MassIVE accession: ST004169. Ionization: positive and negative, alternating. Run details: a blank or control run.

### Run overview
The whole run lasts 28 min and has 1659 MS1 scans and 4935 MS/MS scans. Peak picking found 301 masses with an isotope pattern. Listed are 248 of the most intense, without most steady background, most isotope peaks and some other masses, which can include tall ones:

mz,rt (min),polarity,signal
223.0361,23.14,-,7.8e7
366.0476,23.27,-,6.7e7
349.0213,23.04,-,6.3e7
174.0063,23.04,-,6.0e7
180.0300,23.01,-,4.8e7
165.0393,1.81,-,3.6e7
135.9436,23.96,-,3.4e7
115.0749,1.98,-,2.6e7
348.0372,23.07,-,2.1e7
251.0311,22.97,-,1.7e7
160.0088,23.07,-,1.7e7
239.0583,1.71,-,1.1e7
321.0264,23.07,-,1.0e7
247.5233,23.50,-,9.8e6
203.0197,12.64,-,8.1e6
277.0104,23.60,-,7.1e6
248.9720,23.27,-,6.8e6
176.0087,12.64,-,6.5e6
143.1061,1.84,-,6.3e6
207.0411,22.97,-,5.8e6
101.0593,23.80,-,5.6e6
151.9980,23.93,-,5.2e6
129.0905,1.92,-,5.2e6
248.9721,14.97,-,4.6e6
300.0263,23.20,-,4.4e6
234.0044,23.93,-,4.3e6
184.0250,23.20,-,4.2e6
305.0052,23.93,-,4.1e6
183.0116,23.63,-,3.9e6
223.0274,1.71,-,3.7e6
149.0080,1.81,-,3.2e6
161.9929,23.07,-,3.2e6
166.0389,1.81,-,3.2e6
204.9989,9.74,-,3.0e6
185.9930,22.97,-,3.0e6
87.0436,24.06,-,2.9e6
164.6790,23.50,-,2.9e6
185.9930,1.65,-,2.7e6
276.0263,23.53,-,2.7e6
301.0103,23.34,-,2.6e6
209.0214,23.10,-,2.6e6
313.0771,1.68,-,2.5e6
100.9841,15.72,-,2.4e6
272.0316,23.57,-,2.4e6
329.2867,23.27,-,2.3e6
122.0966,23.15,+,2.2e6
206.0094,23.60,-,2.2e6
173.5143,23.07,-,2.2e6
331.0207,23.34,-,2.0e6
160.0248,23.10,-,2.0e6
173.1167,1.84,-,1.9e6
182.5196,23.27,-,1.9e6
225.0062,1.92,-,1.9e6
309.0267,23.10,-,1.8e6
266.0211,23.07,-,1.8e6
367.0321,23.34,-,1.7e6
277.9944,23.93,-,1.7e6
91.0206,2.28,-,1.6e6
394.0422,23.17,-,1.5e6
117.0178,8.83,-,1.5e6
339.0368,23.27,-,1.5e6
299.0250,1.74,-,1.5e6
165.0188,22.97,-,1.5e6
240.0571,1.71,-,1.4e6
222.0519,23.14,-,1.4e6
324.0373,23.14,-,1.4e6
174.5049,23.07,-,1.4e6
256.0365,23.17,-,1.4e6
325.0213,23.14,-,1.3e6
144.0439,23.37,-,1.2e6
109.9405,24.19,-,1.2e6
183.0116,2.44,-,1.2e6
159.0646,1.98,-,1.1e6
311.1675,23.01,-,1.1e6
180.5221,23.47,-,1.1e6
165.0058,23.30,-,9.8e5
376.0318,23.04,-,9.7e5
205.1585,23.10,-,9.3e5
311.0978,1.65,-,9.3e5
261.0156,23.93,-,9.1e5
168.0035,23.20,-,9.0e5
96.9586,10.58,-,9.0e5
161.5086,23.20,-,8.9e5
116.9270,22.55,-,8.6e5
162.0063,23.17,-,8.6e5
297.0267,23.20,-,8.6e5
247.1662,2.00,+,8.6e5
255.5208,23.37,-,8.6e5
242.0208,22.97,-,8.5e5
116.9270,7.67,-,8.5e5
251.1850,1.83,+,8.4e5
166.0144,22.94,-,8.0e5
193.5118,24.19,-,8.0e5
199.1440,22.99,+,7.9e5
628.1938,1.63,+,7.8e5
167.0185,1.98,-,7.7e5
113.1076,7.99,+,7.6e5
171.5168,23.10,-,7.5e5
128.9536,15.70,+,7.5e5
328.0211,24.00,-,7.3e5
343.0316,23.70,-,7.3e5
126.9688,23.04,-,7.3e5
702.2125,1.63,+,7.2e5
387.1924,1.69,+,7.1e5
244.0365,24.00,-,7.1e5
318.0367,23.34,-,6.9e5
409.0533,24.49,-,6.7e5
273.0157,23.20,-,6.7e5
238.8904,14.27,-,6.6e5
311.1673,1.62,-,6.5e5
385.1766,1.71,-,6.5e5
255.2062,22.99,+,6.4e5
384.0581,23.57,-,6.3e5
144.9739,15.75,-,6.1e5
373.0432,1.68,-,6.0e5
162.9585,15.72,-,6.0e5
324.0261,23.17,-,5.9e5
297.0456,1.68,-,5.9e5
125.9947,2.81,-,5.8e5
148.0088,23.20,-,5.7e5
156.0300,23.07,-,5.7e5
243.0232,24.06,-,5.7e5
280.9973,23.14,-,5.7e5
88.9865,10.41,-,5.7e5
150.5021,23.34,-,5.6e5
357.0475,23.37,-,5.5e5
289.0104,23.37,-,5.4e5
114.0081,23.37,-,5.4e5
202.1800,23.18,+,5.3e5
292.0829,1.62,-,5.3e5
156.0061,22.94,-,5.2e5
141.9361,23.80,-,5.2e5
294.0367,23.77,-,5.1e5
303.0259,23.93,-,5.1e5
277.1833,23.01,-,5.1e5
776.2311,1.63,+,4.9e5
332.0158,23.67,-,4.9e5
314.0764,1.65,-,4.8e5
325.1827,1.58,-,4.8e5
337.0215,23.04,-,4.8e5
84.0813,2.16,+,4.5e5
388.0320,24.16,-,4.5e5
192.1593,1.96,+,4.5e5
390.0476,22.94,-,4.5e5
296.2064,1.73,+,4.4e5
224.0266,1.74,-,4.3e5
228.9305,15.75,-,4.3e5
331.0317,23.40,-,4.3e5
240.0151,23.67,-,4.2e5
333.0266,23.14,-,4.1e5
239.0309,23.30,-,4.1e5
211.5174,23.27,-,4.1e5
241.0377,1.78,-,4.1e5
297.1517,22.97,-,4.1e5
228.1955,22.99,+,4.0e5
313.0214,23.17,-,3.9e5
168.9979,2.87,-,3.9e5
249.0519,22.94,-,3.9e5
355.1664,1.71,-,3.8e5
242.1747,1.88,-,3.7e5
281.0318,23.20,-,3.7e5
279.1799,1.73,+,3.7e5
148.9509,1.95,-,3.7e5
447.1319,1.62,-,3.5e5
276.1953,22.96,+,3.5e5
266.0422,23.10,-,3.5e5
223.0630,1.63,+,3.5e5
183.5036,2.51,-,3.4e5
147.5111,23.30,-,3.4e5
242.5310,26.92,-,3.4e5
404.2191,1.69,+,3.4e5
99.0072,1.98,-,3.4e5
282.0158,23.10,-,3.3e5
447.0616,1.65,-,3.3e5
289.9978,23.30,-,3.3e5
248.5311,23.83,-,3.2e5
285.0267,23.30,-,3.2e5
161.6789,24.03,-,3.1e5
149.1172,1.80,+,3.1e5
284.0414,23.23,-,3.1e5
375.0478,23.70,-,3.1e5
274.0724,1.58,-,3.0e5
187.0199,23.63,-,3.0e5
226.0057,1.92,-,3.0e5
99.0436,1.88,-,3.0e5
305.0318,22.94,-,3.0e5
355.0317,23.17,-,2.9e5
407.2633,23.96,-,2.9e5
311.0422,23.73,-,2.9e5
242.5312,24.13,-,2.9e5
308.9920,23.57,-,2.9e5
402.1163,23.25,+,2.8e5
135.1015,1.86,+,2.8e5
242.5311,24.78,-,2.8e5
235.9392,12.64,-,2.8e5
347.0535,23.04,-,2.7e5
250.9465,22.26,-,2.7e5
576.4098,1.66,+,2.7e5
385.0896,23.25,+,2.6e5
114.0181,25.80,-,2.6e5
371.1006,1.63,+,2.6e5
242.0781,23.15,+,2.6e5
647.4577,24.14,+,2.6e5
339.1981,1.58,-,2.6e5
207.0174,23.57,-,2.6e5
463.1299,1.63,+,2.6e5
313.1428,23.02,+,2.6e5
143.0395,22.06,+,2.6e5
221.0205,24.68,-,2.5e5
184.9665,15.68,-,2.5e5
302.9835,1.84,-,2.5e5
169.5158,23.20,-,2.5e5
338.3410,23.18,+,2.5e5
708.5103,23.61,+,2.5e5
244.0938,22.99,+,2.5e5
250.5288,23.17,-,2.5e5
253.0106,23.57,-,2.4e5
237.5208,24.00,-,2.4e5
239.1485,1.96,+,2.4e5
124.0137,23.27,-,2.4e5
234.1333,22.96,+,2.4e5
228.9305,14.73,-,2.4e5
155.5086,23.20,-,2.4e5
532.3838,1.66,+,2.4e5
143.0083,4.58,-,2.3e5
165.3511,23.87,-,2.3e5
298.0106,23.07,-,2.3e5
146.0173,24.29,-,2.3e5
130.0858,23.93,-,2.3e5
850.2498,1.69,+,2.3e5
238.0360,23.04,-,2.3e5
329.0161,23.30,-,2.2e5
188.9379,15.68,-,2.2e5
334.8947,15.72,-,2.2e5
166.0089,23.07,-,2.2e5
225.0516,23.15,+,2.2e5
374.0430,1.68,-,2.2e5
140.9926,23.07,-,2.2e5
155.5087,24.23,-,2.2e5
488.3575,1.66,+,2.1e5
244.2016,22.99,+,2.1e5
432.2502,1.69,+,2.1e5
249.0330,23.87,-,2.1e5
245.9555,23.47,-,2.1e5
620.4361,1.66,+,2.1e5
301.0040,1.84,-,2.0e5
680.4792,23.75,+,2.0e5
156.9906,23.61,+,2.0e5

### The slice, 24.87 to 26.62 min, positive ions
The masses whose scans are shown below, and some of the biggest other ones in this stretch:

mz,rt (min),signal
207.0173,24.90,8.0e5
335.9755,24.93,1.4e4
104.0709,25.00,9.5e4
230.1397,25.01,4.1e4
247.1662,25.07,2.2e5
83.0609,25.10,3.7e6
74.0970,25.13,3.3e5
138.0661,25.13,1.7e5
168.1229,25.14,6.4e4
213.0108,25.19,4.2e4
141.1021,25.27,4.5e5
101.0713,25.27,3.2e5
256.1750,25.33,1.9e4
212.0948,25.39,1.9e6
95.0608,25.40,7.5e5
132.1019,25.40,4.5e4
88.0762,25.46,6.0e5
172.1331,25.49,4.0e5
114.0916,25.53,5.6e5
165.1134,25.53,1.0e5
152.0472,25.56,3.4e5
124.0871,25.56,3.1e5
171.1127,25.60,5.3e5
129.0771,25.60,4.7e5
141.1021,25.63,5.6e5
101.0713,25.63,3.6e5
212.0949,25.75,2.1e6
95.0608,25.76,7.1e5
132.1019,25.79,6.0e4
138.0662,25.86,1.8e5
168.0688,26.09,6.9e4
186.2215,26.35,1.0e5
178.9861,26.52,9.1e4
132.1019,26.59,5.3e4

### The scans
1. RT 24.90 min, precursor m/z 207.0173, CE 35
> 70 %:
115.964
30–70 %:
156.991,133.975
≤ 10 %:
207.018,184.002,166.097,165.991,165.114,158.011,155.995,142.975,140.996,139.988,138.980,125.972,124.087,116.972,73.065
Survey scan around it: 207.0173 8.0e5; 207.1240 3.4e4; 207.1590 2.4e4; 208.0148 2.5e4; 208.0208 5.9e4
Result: Likely inorganic or metal-containing ion.

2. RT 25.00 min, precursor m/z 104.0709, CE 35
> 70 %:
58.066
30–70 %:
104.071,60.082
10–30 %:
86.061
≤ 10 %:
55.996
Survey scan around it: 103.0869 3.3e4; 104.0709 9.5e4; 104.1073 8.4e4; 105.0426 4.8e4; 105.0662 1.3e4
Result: C4H10NO2+; most likely C4H9NO2 as [M+H]+. No structure assigned.
Peaks: 104.071: C4H10NO2+ precursor; 86.061: C4H8NO+ loss of H2O; 60.082: C3H10N+ loss of CO2; 58.066: C3H8N+ loss of CH2O2

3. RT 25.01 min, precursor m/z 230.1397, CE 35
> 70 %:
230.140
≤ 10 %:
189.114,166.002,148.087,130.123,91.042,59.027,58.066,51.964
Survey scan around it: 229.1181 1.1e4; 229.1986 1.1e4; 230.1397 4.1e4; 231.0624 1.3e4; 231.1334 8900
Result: Ion formula probably C12H16N5+. The call may need more than this one scan.
Peaks: 230.140: C12H16N5+ precursor; 189.114: C10H13N4+ loss of C2H3N; 148.087: C8H10N3+ loss of C4H6N2; 58.066: C3H8N+ loss of C9H8N4

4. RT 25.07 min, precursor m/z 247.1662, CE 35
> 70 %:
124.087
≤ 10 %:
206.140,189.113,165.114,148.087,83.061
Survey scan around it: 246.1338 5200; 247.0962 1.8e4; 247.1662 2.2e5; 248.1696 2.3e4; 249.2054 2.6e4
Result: Ion formula probably C12H19N6+. The call may need more than this one scan.
Peaks: 124.087: C6H10N3+ loss of C6H9N3

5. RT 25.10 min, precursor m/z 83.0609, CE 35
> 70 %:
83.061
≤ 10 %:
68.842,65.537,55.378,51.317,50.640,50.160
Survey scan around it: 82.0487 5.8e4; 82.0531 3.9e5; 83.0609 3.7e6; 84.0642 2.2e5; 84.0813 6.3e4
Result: Ion formula probably C4H7N2+. Another ion of the same compound would help confirm this.

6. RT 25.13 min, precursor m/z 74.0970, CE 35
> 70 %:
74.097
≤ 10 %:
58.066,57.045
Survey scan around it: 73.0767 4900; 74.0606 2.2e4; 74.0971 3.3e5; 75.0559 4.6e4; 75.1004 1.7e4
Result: Ion formula probably C4H12N+. A better scan would help confirm this.
Candidates for C4H11N [M+H]+, with the chance of each: N-Butylamine, CCCCN, p=25%; Isobutylamine, CC(C)CN, p=14%; Sec-Butylamine, CCC(C)N, p=6%; Diethylamine, CCNCC, p=4%; Tert-Butylamine, CC(C)(C)N, p=3%; none of these, p=48%
Peaks: 74.097: C4H12N+ precursor; 58.066: C3H8N+ loss of CH4

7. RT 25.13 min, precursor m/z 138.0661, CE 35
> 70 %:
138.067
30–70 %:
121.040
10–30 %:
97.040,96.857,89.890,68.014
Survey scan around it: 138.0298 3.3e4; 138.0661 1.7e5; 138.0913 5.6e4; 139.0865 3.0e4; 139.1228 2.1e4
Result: Ion formula probably C6H8N3O+.
Peaks: 138.067: C6H8N3O+ precursor; 121.040: C6H5N2O+ loss of NH3; 97.040: C4H5N2O+ loss of C2H3N; 68.014: C3H2NO+ loss of C3H6N2

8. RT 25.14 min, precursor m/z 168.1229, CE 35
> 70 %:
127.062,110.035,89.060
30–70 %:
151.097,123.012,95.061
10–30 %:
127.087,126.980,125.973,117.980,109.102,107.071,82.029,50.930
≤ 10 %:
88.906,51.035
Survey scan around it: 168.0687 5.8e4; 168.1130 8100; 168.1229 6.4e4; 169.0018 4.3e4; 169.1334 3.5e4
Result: Tentatively Triethylene glycol, OCCOCCOCCO or a related isomer (C6H14O4, [M+NH4]+). The spectrum may be mixed.

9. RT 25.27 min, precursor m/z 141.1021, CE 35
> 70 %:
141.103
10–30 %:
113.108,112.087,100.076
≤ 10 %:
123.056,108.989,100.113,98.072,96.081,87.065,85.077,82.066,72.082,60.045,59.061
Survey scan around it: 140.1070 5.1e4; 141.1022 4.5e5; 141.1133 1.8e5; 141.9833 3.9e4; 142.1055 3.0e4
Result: The ion is C7H13N2O+.
Peaks: 141.103: C7H13N2O+ precursor; 113.108: C6H13N2+ loss of CO; 100.076: C5H10NO+ loss of C2H3N; 96.081: C6H10N+ loss of CH3NO; 85.077: C4H9N2+ loss of C3H4O; 82.066: C5H8N+ loss of C2H5NO; 72.082: C4H10N+ loss of C3H3NO; 60.045: C2H6NO+ loss of C5H7N

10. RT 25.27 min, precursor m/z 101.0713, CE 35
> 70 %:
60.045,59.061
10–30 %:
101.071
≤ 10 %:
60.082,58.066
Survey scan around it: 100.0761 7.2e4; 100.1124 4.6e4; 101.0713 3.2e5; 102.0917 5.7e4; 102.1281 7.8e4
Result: The ion is C4H9N2O+.
Peaks: 101.071: C4H9N2O+ precursor; 60.045: C2H6NO+ loss of C2H3N; 59.061: C2H7N2+ loss of C2H2O

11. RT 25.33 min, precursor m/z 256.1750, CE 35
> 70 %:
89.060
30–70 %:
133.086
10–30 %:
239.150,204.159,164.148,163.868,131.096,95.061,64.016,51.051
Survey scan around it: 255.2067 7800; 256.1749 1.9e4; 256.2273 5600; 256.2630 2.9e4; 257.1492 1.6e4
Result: Ion formula probably C10H26NO6+. Another ion of the same compound would help confirm this. The spectrum may be mixed.
Peaks: 239.150: C10H23O6+ loss of NH3; 133.086: C6H13O3+; 89.060: C4H9O2+

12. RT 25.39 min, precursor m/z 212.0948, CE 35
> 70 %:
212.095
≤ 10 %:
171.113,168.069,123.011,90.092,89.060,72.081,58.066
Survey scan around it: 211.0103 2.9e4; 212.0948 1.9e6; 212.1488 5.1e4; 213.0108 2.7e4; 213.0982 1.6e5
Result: The ion is C7H18NO4S+.
Peaks: 212.095: C7H18NO4S+ precursor; 168.069: C5H14NO3S+ loss of C2H4O; 123.011: C3H7O3S+ loss of C4H11NO; 90.092: C4H12NO+ loss of C3H6O3S; 89.060: C4H9O2+ loss of C3H9NO2S; 72.081: C4H10N+ loss of C3H8O4S; 58.066: C3H8N+ loss of C4H10O4S

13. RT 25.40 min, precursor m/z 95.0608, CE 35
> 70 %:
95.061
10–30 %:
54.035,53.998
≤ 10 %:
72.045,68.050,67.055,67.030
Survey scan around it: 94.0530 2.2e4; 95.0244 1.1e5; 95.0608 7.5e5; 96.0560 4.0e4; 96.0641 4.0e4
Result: The ion is C5H7N2+.
Peaks: 95.061: C5H7N2+ precursor; 68.050: C4H6N+ loss of HCN; 67.030: C3H3N2+ loss of C2H4; 54.035: C3H4N+ loss of C2H3N

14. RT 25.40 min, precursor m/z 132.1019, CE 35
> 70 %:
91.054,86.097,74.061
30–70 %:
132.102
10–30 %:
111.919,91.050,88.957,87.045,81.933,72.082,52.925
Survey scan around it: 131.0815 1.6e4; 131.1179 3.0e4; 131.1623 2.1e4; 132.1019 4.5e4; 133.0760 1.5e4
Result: The ion is C6H14NO2+.
Candidates for C6H13NO2 [M+H]+, with the chance of each: Leucine, CC(C)CC(N)C(=O)O, p=26%; Isoleucine, CCC(C)C(N)C(=O)O, p=5%; N,N-Diethylglycine, CCN(CC)CC(=O)O, p=3%; none of these, p=66%
Peaks: 132.102: C6H14NO2+ precursor; 87.045: C4H7O2+ loss of C2H7N; 86.097: C5H12N+ loss of CH2O2; 74.061: C3H8NO+ loss of C3H6O; 72.082: C4H10N+ loss of C2H4O2

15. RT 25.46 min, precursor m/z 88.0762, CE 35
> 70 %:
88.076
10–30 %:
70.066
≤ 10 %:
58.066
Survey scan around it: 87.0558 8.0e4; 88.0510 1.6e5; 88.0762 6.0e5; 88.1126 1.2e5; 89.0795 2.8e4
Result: C4H10NO+; most likely C4H9NO as [M+H]+. No structure assigned. A better scan would help confirm this.
Candidates, with the chance of each: 2-(1-Aziridinyl)ethanol, OCCN1CC1 as [M+H]+, p=16%; Morpholine, C1COCCN1 as [M+H]+, p=6%; Diethanolamine, OCCNCCO as [M+H-H2O]+, p=5%; pyrrolidin-3-ol, OC1CCNC1 as [M+H]+, p=3%; none of these, p=70%
Peaks: 88.076: C4H10NO+ precursor; 70.066: C4H8N+ loss of H2O

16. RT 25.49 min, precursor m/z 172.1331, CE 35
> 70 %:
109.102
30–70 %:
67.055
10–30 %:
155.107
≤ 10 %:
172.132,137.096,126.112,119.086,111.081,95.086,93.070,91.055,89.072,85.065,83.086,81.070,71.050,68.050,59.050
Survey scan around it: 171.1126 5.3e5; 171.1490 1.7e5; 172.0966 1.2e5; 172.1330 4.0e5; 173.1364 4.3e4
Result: The ion is C9H18NO2+.
Peaks: 155.107: C9H15O2+ loss of NH3; 137.096: C9H13O+ loss of H2O + NH3; 119.086: C9H11+ loss of 2 H2O + NH3; 109.102: C8H13+ loss of CH5NO2; 95.086: C7H11+ loss of C2H7NO2; 83.086: C6H11+ loss of C3H7NO2; 67.055: C5H7+ loss of C4H11NO2

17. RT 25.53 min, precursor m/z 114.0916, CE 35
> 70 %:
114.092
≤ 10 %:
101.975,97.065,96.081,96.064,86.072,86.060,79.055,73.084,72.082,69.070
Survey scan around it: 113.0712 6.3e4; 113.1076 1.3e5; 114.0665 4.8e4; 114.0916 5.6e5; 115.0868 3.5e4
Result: The ion is C6H12NO+.
Peaks: 114.092: C6H12NO+ precursor; 97.065: C6H9O+ loss of NH3; 96.081: C6H10N+ loss of H2O; 86.060: C4H8NO+ loss of C2H4; 79.055: C6H7+ loss of H2O + NH3; 72.082: C4H10N+ loss of C2H2O; 69.070: C5H9+ loss of CH3NO

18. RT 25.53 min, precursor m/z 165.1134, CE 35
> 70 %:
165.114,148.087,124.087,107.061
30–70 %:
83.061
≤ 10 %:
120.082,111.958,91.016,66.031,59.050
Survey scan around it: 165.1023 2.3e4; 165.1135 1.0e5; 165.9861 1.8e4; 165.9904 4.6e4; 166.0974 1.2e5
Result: The ion is C8H13N4+.
Peaks: 165.114: C8H13N4+ precursor; 148.087: C8H10N3+ loss of NH3; 124.087: C6H10N3+ loss of C2H3N; 107.061: C6H7N2+ loss of C2H6N2; 83.061: C4H7N2+ loss of C4H6N2

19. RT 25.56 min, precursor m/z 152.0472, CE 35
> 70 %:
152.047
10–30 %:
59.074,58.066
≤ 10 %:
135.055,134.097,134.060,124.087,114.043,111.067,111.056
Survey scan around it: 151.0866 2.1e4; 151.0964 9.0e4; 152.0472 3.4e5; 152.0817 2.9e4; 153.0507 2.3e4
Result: The ion is C6H11KNO+. Another ion of the same compound would help confirm this.
Peaks: 152.047: C6H11KNO+ precursor; 58.066: C3H8N+ loss of C3H3KO

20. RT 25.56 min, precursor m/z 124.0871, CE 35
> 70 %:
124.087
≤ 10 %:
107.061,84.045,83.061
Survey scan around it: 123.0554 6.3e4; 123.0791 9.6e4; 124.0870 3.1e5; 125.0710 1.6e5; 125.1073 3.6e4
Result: The ion is C6H10N3+.
Peaks: 124.087: C6H10N3+ precursor; 107.061: C6H7N2+ loss of NH3; 83.061: C4H7N2+ loss of C2H3N

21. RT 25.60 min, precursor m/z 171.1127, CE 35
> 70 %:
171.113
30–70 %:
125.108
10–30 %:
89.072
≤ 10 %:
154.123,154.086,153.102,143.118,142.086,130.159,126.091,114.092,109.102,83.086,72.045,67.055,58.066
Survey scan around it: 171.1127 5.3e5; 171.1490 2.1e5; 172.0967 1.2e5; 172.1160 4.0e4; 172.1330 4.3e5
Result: The ion is C8H15N2O2+.
Candidates for C8H14N2O2 [M+H]+, with the chance of each: 2-methyl-5-propan-2-yl-2,5-dihydropyrazine-3,6-diol, CC1N=C(O)C(C(C)C)N=C1O, p=8%; 1,5-diazecane-2,6-dione, O=C1CCCCNC(=O)CCN1, p=5%; none of these, p=87%
Peaks: 171.113: C8H15N2O2+ precursor; 153.102: C8H13N2O+ loss of H2O; 143.118: C7H15N2O+ loss of CO; 142.086: C7H12NO2+ loss of CH3N; 126.091: C7H12NO+ loss of CH3NO; 125.108: C7H13N2+ loss of CH2O2; 114.092: C6H12NO+ loss of C2H3NO; 89.072: C3H9N2O+ loss of C5H6O; 83.086: C6H11+ loss of C2H4N2O2; 72.045: C3H6NO+ loss of C5H9NO

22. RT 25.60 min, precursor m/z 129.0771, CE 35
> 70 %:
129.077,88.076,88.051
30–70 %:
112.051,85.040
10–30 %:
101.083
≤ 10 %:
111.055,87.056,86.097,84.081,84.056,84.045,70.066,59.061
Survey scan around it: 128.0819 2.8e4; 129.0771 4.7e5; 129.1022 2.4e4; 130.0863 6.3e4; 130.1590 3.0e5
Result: The ion is C4H9N4O+. Class: Carboxylic acids and derivatives.
Peaks: 129.077: C4H9N4O+ precursor; 112.051: C4H6N3O+ loss of NH3; 85.040: C3H5N2O+ loss of CH4N2

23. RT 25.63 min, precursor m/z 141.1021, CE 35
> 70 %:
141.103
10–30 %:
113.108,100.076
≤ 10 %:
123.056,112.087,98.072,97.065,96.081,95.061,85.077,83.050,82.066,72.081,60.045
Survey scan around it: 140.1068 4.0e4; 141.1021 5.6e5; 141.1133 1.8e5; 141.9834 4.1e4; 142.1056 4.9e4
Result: The ion is C7H13N2O+.
Peaks: 141.103: C7H13N2O+ precursor; 113.108: C6H13N2+ loss of CO; 100.076: C5H10NO+ loss of C2H3N; 97.065: C6H9O+ loss of CH4N2; 96.081: C6H10N+ loss of CH3NO; 95.061: C5H7N2+ loss of C2H6O; 85.077: C4H9N2+ loss of C3H4O; 82.066: C5H8N+ loss of C2H5NO; 72.081: C4H10N+ loss of C3H3NO; 60.045: C2H6NO+ loss of C5H7N

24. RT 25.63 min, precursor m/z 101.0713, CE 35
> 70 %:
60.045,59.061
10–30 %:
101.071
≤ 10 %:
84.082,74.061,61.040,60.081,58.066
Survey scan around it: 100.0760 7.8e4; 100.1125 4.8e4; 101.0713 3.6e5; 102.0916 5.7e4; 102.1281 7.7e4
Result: The ion is C4H9N2O+.
Peaks: 101.071: C4H9N2O+ precursor; 60.045: C2H6NO+ loss of C2H3N; 59.061: C2H7N2+ loss of C2H2O

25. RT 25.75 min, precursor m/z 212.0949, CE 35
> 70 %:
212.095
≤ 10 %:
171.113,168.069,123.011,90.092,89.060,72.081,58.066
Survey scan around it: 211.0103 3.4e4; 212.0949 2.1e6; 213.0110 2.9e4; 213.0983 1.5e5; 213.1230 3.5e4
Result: The ion is C7H18NO4S+.
Peaks: 212.095: C7H18NO4S+ precursor; 168.069: C5H14NO3S+ loss of C2H4O; 123.011: C3H7O3S+ loss of C4H11NO; 90.092: C4H12NO+ loss of C3H6O3S; 89.060: C4H9O2+ loss of C3H9NO2S; 72.081: C4H10N+ loss of C3H8O4S; 58.066: C3H8N+ loss of C4H10O4S

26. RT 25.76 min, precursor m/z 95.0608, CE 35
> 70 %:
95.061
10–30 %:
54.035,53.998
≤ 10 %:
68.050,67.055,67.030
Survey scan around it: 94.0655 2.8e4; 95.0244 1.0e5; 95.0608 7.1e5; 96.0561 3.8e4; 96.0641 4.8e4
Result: The ion is C5H7N2+.
Peaks: 95.061: C5H7N2+ precursor; 68.050: C4H6N+ loss of HCN; 67.030: C3H3N2+ loss of C2H4; 54.035: C3H4N+ loss of C2H3N

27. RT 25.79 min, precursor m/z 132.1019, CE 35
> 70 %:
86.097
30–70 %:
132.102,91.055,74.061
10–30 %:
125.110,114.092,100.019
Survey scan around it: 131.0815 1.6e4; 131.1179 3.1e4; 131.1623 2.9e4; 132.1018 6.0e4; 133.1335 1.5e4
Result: The ion is C6H14NO2+.
Candidates for C6H13NO2 [M+H]+, with the chance of each: Leucine, CC(C)CC(N)C(=O)O, p=12%; none of these, p=88%
Peaks: 132.102: C6H14NO2+ precursor; 114.092: C6H12NO+ loss of H2O; 86.097: C5H12N+ loss of CH2O2; 74.061: C3H8NO+ loss of C3H6O

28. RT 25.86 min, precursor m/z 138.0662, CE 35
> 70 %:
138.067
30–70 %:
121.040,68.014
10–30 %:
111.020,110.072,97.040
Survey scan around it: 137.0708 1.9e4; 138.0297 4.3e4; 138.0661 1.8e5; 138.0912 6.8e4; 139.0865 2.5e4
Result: The ion is C6H8N3O+.
Peaks: 138.067: C6H8N3O+ precursor; 121.040: C6H5N2O+ loss of NH3; 110.072: C5H8N3+ loss of CO; 97.040: C4H5N2O+ loss of C2H3N; 68.014: C3H2NO+ loss of C3H6N2

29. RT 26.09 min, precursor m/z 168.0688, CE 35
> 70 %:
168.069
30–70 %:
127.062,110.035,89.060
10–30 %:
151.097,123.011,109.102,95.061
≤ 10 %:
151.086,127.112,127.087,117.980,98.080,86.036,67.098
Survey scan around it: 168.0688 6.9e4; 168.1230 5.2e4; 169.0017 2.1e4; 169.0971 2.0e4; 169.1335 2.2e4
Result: The ion is C5H14NO3S+. May be an in-source fragment. The spectrum may be mixed.

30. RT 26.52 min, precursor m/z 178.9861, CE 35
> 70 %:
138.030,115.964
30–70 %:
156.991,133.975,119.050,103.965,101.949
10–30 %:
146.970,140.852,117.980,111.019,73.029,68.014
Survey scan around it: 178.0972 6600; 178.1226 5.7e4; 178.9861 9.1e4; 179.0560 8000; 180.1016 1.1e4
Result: Likely inorganic or metal-containing ion.

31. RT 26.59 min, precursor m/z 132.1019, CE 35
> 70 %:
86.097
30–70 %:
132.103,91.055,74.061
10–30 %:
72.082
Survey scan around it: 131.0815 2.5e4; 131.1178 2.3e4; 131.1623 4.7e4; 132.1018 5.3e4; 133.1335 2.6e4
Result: C6H14NO2+; most likely C6H13NO2 as [M+H]+. No structure assigned.
Candidates for C6H13NO2 [M+H]+, with the chance of each: Leucine, CC(C)CC(N)C(=O)O, p=26%; Isoleucine, CCC(C)C(N)C(=O)O, p=6%; none of these, p=68%
Peaks: 132.103: C6H14NO2+ precursor; 86.097: C5H12N+ loss of CH2O2; 74.061: C3H8NO+ loss of C3H6O; 72.082: C4H10N+ loss of C2H4O2

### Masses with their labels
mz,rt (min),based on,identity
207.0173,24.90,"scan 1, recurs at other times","probably an inorganic or metal-containing ion (perhaps background, or a peak's tail)"
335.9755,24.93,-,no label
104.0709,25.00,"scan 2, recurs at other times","probably C4H9NO2 [M+H]+ (perhaps background, or a peak's tail)"
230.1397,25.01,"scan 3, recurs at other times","tentatively C12H16N5+ (perhaps background, or a peak's tail)"
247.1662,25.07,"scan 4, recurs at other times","tentatively C12H19N6+ (perhaps background, or a peak's tail)"
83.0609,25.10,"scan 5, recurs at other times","tentatively C4H7N2+ (perhaps background, or a peak's tail)"
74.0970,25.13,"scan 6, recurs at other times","tentatively C4H12N+ (perhaps background, or a peak's tail)"
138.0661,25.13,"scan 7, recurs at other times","tentatively C6H8N3O+ (perhaps background, or a peak's tail)"
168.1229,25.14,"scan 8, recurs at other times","tentatively Triethylene glycol or an isomer, C6H14O4 [M+NH4]+ (the spectrum may be mixed), usually a lab contaminant (perhaps background, or a peak's tail)"
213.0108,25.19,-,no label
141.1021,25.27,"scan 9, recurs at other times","C7H13N2O+ (perhaps background, or a peak's tail)"
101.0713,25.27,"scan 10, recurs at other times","C4H9N2O+ (perhaps background, or a peak's tail)"
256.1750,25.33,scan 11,tentatively C10H26NO6+ (the spectrum may be mixed)
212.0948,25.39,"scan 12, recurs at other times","C7H18NO4S+ (perhaps background, or a peak's tail)"
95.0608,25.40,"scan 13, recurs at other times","C5H7N2+ (perhaps background, or a peak's tail)"
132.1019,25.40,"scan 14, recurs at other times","C6H14NO2+ (perhaps background, or a peak's tail)"
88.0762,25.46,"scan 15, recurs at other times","probably C4H9NO [M+H]+ (perhaps background, or a peak's tail)"
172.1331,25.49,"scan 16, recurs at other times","C9H18NO2+ (perhaps background, or a peak's tail)"
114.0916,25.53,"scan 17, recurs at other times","C6H12NO+ (perhaps background, or a peak's tail)"
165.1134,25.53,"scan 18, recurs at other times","C8H13N4+ (perhaps background, or a peak's tail)"
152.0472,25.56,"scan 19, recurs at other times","probably C6H11KNO+ (perhaps background, or a peak's tail)"
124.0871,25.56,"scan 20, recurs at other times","C6H10N3+ (perhaps background, or a peak's tail)"
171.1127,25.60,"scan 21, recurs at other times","C8H15N2O2+ (perhaps background, or a peak's tail)"
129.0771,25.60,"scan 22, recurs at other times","C4H9N4O+ (perhaps background, or a peak's tail)"
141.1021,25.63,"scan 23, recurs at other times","C7H13N2O+ (perhaps background, or a peak's tail)"
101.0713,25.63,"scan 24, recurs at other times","C4H9N2O+ (perhaps background, or a peak's tail)"
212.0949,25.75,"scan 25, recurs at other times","C7H18NO4S+ (perhaps background, or a peak's tail)"
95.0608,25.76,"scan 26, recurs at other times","C5H7N2+ (perhaps background, or a peak's tail)"
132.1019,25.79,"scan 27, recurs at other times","C6H14NO2+ (perhaps background, or a peak's tail)"
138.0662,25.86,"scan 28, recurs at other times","C6H8N3O+ (perhaps background, or a peak's tail)"
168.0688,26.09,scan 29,probably C5H14NO3S+ (the spectrum may be mixed)
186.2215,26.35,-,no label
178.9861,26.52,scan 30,probably an inorganic or metal-containing ion
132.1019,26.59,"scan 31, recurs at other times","probably C6H13NO2 [M+H]+ (perhaps background, or a peak's tail)"